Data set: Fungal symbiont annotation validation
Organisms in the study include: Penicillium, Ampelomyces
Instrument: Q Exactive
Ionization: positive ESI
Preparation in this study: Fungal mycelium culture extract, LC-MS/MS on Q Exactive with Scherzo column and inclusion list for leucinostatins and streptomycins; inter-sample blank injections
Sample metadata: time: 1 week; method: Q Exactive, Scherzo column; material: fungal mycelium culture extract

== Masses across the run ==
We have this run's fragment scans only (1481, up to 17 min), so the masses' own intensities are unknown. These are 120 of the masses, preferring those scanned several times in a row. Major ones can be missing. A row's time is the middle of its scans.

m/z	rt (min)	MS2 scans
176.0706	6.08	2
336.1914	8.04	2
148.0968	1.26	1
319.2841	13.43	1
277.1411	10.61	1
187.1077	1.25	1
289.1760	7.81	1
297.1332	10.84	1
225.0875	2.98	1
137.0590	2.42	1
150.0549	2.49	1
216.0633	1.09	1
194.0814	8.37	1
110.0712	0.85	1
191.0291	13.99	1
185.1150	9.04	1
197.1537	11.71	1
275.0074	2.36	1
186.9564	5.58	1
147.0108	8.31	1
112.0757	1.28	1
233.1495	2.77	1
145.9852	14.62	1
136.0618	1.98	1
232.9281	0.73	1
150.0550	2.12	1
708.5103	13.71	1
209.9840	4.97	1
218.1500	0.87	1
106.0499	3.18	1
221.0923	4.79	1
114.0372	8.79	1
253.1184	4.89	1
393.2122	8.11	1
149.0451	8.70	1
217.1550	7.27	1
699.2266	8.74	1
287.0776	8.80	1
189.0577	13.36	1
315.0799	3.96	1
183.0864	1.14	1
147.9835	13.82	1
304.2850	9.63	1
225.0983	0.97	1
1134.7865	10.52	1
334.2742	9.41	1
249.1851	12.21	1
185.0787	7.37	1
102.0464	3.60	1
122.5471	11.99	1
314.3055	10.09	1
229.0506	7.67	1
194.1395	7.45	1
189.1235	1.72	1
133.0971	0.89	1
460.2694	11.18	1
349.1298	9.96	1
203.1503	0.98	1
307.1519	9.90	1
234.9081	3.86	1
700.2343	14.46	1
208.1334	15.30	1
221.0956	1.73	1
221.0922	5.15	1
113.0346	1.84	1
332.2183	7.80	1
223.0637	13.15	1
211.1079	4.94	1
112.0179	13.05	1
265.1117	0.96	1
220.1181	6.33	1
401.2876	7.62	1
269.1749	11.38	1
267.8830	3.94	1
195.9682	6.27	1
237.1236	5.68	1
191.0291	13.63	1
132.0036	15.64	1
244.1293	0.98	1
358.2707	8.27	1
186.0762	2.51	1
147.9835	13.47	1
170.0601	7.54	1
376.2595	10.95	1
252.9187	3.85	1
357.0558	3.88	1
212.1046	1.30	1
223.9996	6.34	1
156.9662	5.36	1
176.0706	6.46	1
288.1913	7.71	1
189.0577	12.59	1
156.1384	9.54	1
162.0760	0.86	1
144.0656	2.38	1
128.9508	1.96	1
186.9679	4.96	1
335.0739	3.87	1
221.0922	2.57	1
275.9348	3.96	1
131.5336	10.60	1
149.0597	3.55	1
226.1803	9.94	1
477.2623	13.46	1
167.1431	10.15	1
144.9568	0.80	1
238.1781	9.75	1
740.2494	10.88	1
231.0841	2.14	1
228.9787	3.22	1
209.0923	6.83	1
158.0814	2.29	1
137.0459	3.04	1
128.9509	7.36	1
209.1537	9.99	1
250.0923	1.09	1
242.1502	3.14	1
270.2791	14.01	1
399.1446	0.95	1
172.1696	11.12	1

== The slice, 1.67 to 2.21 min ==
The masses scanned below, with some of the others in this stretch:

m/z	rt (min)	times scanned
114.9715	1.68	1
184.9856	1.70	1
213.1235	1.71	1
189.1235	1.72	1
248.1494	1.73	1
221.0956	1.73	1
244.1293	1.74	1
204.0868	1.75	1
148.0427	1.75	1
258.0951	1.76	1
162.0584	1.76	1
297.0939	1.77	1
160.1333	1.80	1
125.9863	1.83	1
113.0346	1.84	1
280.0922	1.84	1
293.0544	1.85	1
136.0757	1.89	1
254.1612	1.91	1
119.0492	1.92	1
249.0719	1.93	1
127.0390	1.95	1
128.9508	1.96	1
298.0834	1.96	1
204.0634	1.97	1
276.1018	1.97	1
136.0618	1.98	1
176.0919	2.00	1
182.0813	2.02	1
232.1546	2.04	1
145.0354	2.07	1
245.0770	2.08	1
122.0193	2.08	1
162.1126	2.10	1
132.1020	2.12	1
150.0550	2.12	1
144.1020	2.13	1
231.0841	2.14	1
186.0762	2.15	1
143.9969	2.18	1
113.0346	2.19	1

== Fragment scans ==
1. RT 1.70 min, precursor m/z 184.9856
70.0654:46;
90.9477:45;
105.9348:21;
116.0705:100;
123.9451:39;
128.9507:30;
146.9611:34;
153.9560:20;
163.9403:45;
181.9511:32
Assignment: Reads as inorganic or metal-containing ion. Estimated probability 0.65.

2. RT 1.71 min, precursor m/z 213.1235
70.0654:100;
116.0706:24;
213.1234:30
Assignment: Likely Pro-Pro, O=C(O)C1CCCN1C(=O)C1CCCN1 or a close isomer (C10H16N2O3, [M+H]+). Estimated probability 0.74. Class: Carboxylic acids and derivatives.
Peaks: 70.0654 C4H8N+; 116.0706 C5H10NO2+ loss of C5H7NO; 213.1234 C10H17N2O3+ precursor

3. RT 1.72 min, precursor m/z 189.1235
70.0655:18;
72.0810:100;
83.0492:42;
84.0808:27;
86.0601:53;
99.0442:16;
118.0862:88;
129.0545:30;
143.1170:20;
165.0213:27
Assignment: Likely formula C8H16N2O3 ([M+H]+, ion C8H17N2O3+). Estimated probability 0.82.
Peaks: 70.0655 C4H8N+; 72.0810 C4H10N+; 83.0492 C5H7O+; 84.0808 C5H10N+; 86.0601 C4H8NO+; 99.0442 C5H7O2+ loss of C3H10N2O; 118.0862 C5H12NO2+ loss of C3H5NO; 129.0545 C6H9O3+ loss of C2H8N2; 143.1170 C7H15N2O+ loss of CH2O2

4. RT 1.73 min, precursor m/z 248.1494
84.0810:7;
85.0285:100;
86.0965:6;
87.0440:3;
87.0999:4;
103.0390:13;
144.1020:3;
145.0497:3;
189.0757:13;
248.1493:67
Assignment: CAR 4:0;O, C11H21NO5, [M+H]+; acylcarnitine by its class-specific fragments. The places of the oxygens and of any double bond are not determined.
Peaks: 84.0810 C5H10N+; 85.0285 C4H5O2+; 86.0965 C5H12N+; 103.0390 C4H7O3+; 189.0757 C8H13O5+ loss of C3H9N; 248.1493 C11H22NO5+ precursor

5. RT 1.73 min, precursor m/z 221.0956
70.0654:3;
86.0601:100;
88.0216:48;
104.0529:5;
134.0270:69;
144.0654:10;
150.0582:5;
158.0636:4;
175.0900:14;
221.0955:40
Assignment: Tentatively S-(2-acetamidoethyl)-homocysteine, CC(=O)NCCSCCC(N)C(=O)O (C8H16N2O3S, [M+H]+). Estimated probability 0.54.
Peaks: 86.0601 C4H8NO+; 88.0216 C3H6NS+; 104.0529 C4H10NS+; 134.0270 C4H8NO2S+ loss of C4H9NO; 144.0654 C6H10NO3+ loss of C2H7NS; 150.0582 C5H12NO2S+ loss of C3H5NO; 158.0636 C7H12NOS+ loss of CH5NO2; 175.0900 C7H15N2OS+ loss of CH2O2; 221.0955 C8H17N2O3S+ precursor
Ranked candidates for C8H16N2O3S [M+H]+: S-(2-acetamidoethyl)-homocysteine, CC(=O)NCCSCCC(N)C(=O)O: 0.54; other: 0.46

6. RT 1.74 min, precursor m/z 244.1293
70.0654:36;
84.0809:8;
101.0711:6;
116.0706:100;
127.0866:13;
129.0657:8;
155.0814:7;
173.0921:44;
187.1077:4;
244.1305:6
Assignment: Likely formula C10H17N3O4 ([M+H]+, ion C10H18N3O4+). Estimated probability 0.99.
Peaks: 70.0654 C4H8N+; 84.0809 C5H10N+; 101.0711 C4H9N2O+; 116.0706 C5H10NO2+; 127.0866 C6H11N2O+; 129.0657 C5H9N2O2+; 155.0814 C7H11N2O2+ loss of C3H7NO2; 173.0921 C7H13N2O3+ loss of C3H5NO; 244.1305 C10H18N3O4+ precursor
Ranked candidates for C10H17N3O4 [M+H]+: alanylglycyl-proline, CC(N)C(=O)NCC(=O)N1CCCC1C(=O)O: 0.49; CC(N)C(=O)NCC(=O)OC(=O)C1CCCN1: 0.03; CC(N)C(=O)N(CC(=O)O)C(=O)C1CCCN1: 0.03; other: 0.45

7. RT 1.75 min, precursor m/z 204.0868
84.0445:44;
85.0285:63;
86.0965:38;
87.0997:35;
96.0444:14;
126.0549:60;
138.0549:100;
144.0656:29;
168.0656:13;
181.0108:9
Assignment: Tentatively N-acetylglucosamine, CC(=O)NC1C(O)OC(CO)C(O)C1O (C8H15NO6, [M+H-H2O]+). Estimated probability 0.56. Class: Organooxygen compounds.
Peaks: 84.0445 C4H6NO+; 85.0285 C4H5O2+; 86.0965 C5H12N+; 96.0444 C5H6NO+; 126.0549 C6H8NO2+ loss of C2H6O3; 138.0549 C7H8NO2+; 144.0656 C6H10NO3+ loss of C2H4O2; 168.0656 C8H10NO3+ loss of 2 H2O
Ranked candidates: N-acetylglucosamine, CC(=O)NC1C(O)OC(CO)C(O)C1O as [M+H-H2O]+: 0.56; N-Acetyl-glucopyranosylamine, CC(=O)NC1OC(CO)C(O)C(O)C1O as [M+H-H2O]+: 0.09; CC1=NC2C(O1)OC(CO)C(O)C2O as [M+H]+: 0.03; other: 0.32

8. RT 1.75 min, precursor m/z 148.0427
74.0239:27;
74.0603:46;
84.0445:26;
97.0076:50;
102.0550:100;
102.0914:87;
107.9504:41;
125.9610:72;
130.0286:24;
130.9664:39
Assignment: The ion is C5H10NO2S+.

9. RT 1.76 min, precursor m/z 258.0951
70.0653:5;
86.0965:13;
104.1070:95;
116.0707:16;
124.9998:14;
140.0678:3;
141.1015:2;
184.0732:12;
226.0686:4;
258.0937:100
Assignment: Candidate ion formulas, none certain: C9H17NNaO6+ 0.33; C15H16NOS+ 0.23. Fragments with one fitting formula: 116.0707 C5H10NO2+, 104.1070 C5H14NO+, 86.0965 C5H12N+, 70.0653 C4H8N+.

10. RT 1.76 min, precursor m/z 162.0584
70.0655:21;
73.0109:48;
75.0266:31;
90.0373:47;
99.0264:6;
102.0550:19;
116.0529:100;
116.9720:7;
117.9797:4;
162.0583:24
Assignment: The ion is C6H12NO2S+. Estimated probability 0.99.
Peaks: 70.0655 C4H8N+ loss of C2H4O2S; 73.0109 C3H5S+ loss of C3H7NO2; 75.0266 C3H7S+ loss of C3H5NO2; 90.0373 C3H8NS+ loss of C3H4O2; 99.0264 C5H7S+ loss of CH5NO2; 102.0550 C4H8NO2+ loss of C2H4S; 116.0529 C5H10NS+ loss of CH2O2; 162.0583 C6H12NO2S+ precursor
Ranked candidates for C6H11NO2S [M+H]+: 2-methyl-1,3-thiazinane-4-carboxylic acid, CC1NC(C(=O)O)CCS1: 0.07; 2-(ethenylamino)-4-sulfanylbutanoic acid, C=CNC(CCS)C(=O)O: 0.06; O=C1SCCC1NCCO (in silico): 0.05; other: 0.82

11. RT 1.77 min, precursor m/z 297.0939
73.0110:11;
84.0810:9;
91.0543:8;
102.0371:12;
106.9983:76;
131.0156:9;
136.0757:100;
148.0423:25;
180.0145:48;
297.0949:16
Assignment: Likely Penicillamine disulfide, CC(C)(SSC(C)(C)C(N)C(=O)O)C(N)C(=O)O (C10H20N2O4S2, [M+H]+). Estimated probability 0.89.
Peaks: 73.0110 C3H5S+; 84.0810 C5H10N+; 91.0543 C7H7+; 102.0371 C4H8NS+; 106.9983 C3H7S2+; 131.0156 C5H7O2S+; 136.0757 C8H10NO+; 148.0423 C5H10NO2S+ (piece *SC(C)(C)C(N)C(=O)O); 180.0145 C5H10NO2S2+ (piece *SSC(C)(C)C(N)C(=O)O); 297.0949 C10H21N2O4S2+ precursor
Ranked candidates for C10H20N2O4S2 [M+H]+: Penicillamine disulfide, CC(C)(SSC(C)(C)C(N)C(=O)O)C(N)C(=O)O: 0.89; other: 0.11

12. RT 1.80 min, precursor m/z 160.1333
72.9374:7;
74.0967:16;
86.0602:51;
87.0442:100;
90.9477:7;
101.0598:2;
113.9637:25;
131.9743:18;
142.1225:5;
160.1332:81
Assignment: The ion is C8H18NO2+. Estimated probability 1.00.
Peaks: 74.0967 C4H12N+ loss of C4H6O2; 86.0602 C4H8NO+ loss of C4H10O; 87.0442 C4H7O2+ loss of C4H11N; 142.1225 C8H16NO+ loss of H2O; 160.1332 C8H18NO2+ precursor

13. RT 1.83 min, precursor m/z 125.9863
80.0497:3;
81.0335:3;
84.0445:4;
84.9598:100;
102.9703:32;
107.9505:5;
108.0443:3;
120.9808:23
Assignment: Likely calcium adduct ion: CaC3H4NO2+. Estimated probability 0.65.

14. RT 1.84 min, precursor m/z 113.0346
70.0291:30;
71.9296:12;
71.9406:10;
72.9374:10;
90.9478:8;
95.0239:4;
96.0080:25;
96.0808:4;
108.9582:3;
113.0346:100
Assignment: Tentatively Uracil, O=c1cc[nH]c(=O)[nH]1 (C4H4N2O2, [M+H]+). The call may need more than this one scan. Estimated probability 0.52.
Peaks: 70.0291 C3H4NO+ loss of HNCO; 95.0239 C4H3N2O+ loss of H2O; 96.0080 C4H2NO2+ loss of NH3; 113.0346 C4H5N2O2+ precursor
Ranked candidates for C4H4N2O2 [M+H]+: Uracil, O=c1cc[nH]c(=O)[nH]1: 0.52; other: 0.48

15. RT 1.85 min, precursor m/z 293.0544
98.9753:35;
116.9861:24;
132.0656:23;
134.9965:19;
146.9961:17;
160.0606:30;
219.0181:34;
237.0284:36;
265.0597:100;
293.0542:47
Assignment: Likely calcium adduct ion: CaC9H17O8+. Estimated probability 0.96.

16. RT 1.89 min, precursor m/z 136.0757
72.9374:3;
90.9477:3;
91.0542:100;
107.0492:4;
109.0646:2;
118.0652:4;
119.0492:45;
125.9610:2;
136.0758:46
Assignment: The ion is C8H10NO+. Estimated probability 1.00.
Peaks: 91.0542 C7H7+ loss of CH3NO; 119.0492 C8H7O+ loss of NH3; 136.0758 C8H10NO+ precursor

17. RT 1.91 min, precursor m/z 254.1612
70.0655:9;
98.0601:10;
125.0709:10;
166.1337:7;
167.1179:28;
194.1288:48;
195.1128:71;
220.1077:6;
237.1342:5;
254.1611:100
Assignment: The ion is C11H20N5O2+. Estimated probability 1.00. Class: Carboxylic acids and derivatives.
Peaks: 70.0655 C4H8N+; 98.0601 C5H8NO+; 125.0709 C6H9N2O+; 166.1337 C9H16N3+ loss of C2H4N2O2; 167.1179 C9H15N2O+ loss of C2H5N3O; 194.1288 C10H16N3O+ loss of CH4N2O; 195.1128 C10H15N2O2+ loss of CH5N3; 237.1342 C11H17N4O2+ loss of NH3; 254.1611 C11H20N5O2+ precursor

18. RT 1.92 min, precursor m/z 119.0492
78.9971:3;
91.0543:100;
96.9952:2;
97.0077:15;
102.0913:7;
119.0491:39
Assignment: The ion is C8H7O+. This ion alone may not settle the call. Estimated probability 0.97.
Peaks: 91.0543 C7H7+ loss of CO; 119.0491 C8H7O+ precursor

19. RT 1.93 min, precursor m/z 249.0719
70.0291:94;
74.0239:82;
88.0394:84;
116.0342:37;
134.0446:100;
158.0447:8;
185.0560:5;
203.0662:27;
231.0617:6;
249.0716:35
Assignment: [M+H]+ of C8H12N2O7. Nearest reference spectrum Aspartyl-Aspartate, C(=O)(O)CC(NC(=O)C(N)CC(=O)O)C(=O)O; the fit is partial, so an isomer is as likely. Class: Organic acids and derivatives > Carboxylic acids and derivatives.
Peaks: 70.0291 C3H4NO+; 74.0239 C2H4NO2+; 88.0394 C3H6NO2+; 116.0342 C4H6NO3+; 134.0446 C4H8NO4+; 158.0447 C6H8NO4+ loss of C2H5NO3; 185.0560 C7H9N2O4+ loss of CH2O2 + H2O; 203.0662 C7H11N2O5+ loss of CH2O2; 231.0617 C8H11N2O6+ loss of H2O; 249.0716 C8H13N2O7+ precursor

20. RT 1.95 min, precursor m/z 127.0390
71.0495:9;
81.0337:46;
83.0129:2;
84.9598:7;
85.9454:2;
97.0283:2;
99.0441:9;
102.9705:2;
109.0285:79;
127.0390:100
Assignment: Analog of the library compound (Cc1cc(O)c(C)o1); mass difference +13.9793, +O -H2. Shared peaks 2, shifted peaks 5. Ion C6H7O3+, neutral C6H6O3. Most simply CH2 oxidized to a carbonyl, position undetermined. The link is tentative.
Peaks: 71.0495 C4H7O+ loss of C2O2; 81.0337 C5H5O+ loss of CH2O2; 83.0129 C4H3O2+ loss of C2H4O; 99.0441 C5H7O2+ loss of CO; 109.0285 C6H5O2+ loss of H2O; 127.0390 C6H7O3+ precursor

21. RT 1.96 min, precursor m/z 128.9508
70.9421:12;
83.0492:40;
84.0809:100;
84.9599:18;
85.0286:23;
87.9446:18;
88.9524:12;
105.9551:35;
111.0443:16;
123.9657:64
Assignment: Neutral losses: CO2 to 84.9599.

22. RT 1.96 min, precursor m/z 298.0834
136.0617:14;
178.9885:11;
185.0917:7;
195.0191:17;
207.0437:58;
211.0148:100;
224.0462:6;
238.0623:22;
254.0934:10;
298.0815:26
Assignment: Neutral losses: C2H4O2 to 238.0623.

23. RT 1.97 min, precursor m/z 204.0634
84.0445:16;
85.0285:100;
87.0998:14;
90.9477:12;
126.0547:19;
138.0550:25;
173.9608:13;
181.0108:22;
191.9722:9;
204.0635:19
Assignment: Likely Tyrosine, NC(Cc1ccc(O)cc1)C(=O)O (C9H11NO3, [M+Na]+). Estimated probability 0.86. Class: Carboxylic acids and derivatives. This ion alone may not settle the call.
Peaks: 84.0445 C4H6NO+; 85.0285 C4H5O2+; 126.0547 C6H8NO2+ loss of C3H3NaO; 138.0550 C7H8NO2+ loss of C2H3NaO; 204.0635 C9H11NNaO3+ precursor

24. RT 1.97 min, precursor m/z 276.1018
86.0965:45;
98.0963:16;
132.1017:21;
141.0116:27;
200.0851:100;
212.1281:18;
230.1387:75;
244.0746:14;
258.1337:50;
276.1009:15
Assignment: Neutral losses: CH4O to 244.0746. Fragments with one fitting formula: 132.1017 C6H14NO2+, 98.0963 C6H12N+, 86.0965 C5H12N+.

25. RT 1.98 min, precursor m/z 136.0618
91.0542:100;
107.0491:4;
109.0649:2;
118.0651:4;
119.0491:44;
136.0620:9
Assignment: The ion is C5H6N5+. Much of the strong signal is not assigned to this ion.

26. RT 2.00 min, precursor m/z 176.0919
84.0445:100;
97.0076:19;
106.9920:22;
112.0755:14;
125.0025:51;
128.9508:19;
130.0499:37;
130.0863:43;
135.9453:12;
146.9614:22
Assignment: Likely formula C7H13NO4 ([M+H]+, ion C7H14NO4+). Estimated probability 0.99. Class: Carboxylic acids and derivatives.
Peaks: 84.0445 C4H6NO+ loss of C3H8O3; 112.0755 C6H10NO+ loss of CH2O2 + H2O; 130.0499 C5H8NO3+ loss of C2H6O; 130.0863 C6H12NO2+ loss of CH2O2
Ranked candidates for C7H13NO4 [M+H]+: Poly(gamma-ethyl L-glutamate), CCOC(=O)CCC(N)C(=O)O: 0.39; dimethyl 2-aminopentanedioate, COC(=O)CCC(N)C(=O)OC: 0.13; other: 0.48

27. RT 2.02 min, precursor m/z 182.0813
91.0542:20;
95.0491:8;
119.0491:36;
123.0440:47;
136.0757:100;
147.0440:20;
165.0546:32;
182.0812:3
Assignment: Appears at about the same time as scan 23, and together they fit one molecule, C9H11NO3, as [M+Na]+ there and [M+H]+ here. Putatively Tyrosine (C9H11NO3, [M+H]+): NC(Cc1ccc(O)cc1)C(=O)O. Compound class: Organic acids and derivatives > Carboxylic acids and derivatives.
Peaks: 91.0542 C7H7+ loss of C2H5NO3; 95.0491 C6H7O+ loss of C3H5NO2; 119.0491 C8H7O+ loss of CH5NO2; 123.0440 C7H7O2+ loss of C2H5NO; 136.0757 C8H10NO+ loss of CH2O2; 147.0440 C9H7O2+ loss of H2O + NH3; 165.0546 C9H9O3+ loss of NH3; 182.0812 C9H12NO3+ precursor

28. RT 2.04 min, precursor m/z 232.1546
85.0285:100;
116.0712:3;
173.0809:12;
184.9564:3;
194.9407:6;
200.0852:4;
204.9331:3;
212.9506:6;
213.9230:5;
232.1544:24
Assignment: Level 3: CAR 4:0 | C11H21NO4 | [M+H]+.
Peaks: 85.0285 C4H5O2+; 173.0809 C8H13O4+ loss of C3H9N; 232.1544 C11H22NO4+ precursor

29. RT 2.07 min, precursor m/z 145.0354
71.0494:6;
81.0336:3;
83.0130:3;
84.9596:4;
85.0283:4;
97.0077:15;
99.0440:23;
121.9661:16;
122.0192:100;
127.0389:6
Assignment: Fragments with one fitting formula: 99.0440 C5H7O2+, 71.0494 C4H7O+.

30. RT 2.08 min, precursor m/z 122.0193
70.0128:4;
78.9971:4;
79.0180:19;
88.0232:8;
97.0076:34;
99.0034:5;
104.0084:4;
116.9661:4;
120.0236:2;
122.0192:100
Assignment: Neutral losses: H2O to 104.0084.

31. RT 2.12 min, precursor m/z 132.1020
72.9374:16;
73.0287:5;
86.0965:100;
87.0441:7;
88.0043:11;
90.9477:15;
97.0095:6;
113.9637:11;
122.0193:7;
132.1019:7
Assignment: Tentatively Leucine, CC(C)CC(N)C(=O)O or a related isomer (C6H13NO2, [M+H]+). Estimated probability 0.67. Class: Carboxylic acids and derivatives.
Peaks: 73.0287 C3H5O2+ loss of C3H9N; 86.0965 C5H12N+ loss of CH2O2; 87.0441 C4H7O2+ loss of C2H7N; 132.1019 C6H14NO2+ precursor

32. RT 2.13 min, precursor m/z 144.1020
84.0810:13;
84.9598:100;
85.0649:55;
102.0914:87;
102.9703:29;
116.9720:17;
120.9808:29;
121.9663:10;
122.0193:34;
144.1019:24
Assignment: The ion is C7H14NO2+. Much of the strong signal is not assigned to this ion.

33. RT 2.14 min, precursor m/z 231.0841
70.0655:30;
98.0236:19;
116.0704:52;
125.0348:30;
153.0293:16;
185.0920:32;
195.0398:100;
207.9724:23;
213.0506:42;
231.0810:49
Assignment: Fragments with one fitting formula: 125.0348 C5H5N2O2+, 98.0236 C4H4NO2+, 70.0655 C4H8N+.

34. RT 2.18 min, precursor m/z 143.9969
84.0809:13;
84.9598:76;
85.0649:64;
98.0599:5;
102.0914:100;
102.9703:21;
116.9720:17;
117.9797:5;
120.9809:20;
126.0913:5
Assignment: Reads as inorganic or metal-containing ion. This scan alone may not settle the call. Estimated probability 0.78.

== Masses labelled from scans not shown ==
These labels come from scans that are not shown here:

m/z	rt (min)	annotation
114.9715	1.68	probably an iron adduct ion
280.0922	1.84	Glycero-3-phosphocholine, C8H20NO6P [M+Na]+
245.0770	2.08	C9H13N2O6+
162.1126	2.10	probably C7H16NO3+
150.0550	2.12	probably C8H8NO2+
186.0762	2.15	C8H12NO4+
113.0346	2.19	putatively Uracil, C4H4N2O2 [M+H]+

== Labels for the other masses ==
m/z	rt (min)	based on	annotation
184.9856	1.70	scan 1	probably an inorganic or metal-containing ion
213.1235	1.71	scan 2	likely Pro-Pro or an isomer, C10H16N2O3 [M+H]+
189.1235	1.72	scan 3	probably C8H16N2O3 [M+H]+
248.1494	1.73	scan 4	CAR 4:0;O, C11H21NO5 [M+H]+
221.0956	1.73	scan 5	tentatively S-(2-acetamidoethyl)-homocysteine, C8H16N2O3S [M+H]+
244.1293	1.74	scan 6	probably C10H17N3O4 [M+H]+
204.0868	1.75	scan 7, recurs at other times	tentatively N-acetylglucosamine, C8H15NO6 [M+H-H2O]+ (perhaps background, or a peak's tail)
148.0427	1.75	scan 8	probably C5H10NO2S+
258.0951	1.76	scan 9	not assigned
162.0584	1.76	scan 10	C6H12NO2S+
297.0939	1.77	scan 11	likely Penicillamine disulfide, C10H20N2O4S2 [M+H]+
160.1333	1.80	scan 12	C8H18NO2+
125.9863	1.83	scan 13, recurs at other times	probably a calcium adduct ion (perhaps background, or a peak's tail)
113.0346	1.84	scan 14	tentatively Uracil, C4H4N2O2 [M+H]+
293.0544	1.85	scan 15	probably a calcium adduct ion
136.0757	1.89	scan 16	C8H10NO+
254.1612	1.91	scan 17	C11H20N5O2+
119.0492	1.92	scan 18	probably C8H7O+
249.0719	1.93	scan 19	tentatively Aspartyl-Aspartate or an isomer, C8H12N2O7 [M+H]+
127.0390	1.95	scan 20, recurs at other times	C6H7O3+ (perhaps background, or a peak's tail)
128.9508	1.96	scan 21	not assigned
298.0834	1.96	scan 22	not assigned
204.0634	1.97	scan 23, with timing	probably [M+Na]+ of the molecule that gives 182.0813 (putatively Tyrosine)
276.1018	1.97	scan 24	not assigned
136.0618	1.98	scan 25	probably C5H6N5+ (the spectrum may be mixed)
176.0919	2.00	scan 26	probably C7H13NO4 [M+H]+
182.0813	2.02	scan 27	putatively Tyrosine, C9H11NO3 [M+H]+
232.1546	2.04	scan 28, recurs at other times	CAR 4:0, C11H21NO4 [M+H]+ (perhaps background, or a peak's tail)
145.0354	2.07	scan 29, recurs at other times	not assigned (perhaps background, or a peak's tail)
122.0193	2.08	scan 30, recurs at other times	not assigned (perhaps background, or a peak's tail)
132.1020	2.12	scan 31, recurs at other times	tentatively Leucine or an isomer, C6H13NO2 [M+H]+ (perhaps background, or a peak's tail)
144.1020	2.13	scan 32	probably C7H14NO2+ (the spectrum may be mixed)
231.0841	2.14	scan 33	not assigned
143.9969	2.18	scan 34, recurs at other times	probably an inorganic or metal-containing ion (perhaps background, or a peak's tail)

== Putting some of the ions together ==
- At 2.02 min, 2 masses probably come from one molecule, putatively Tyrosine (C9H11NO3): 182.0813 [M+H]+ and 204.0634 [M+Na]+.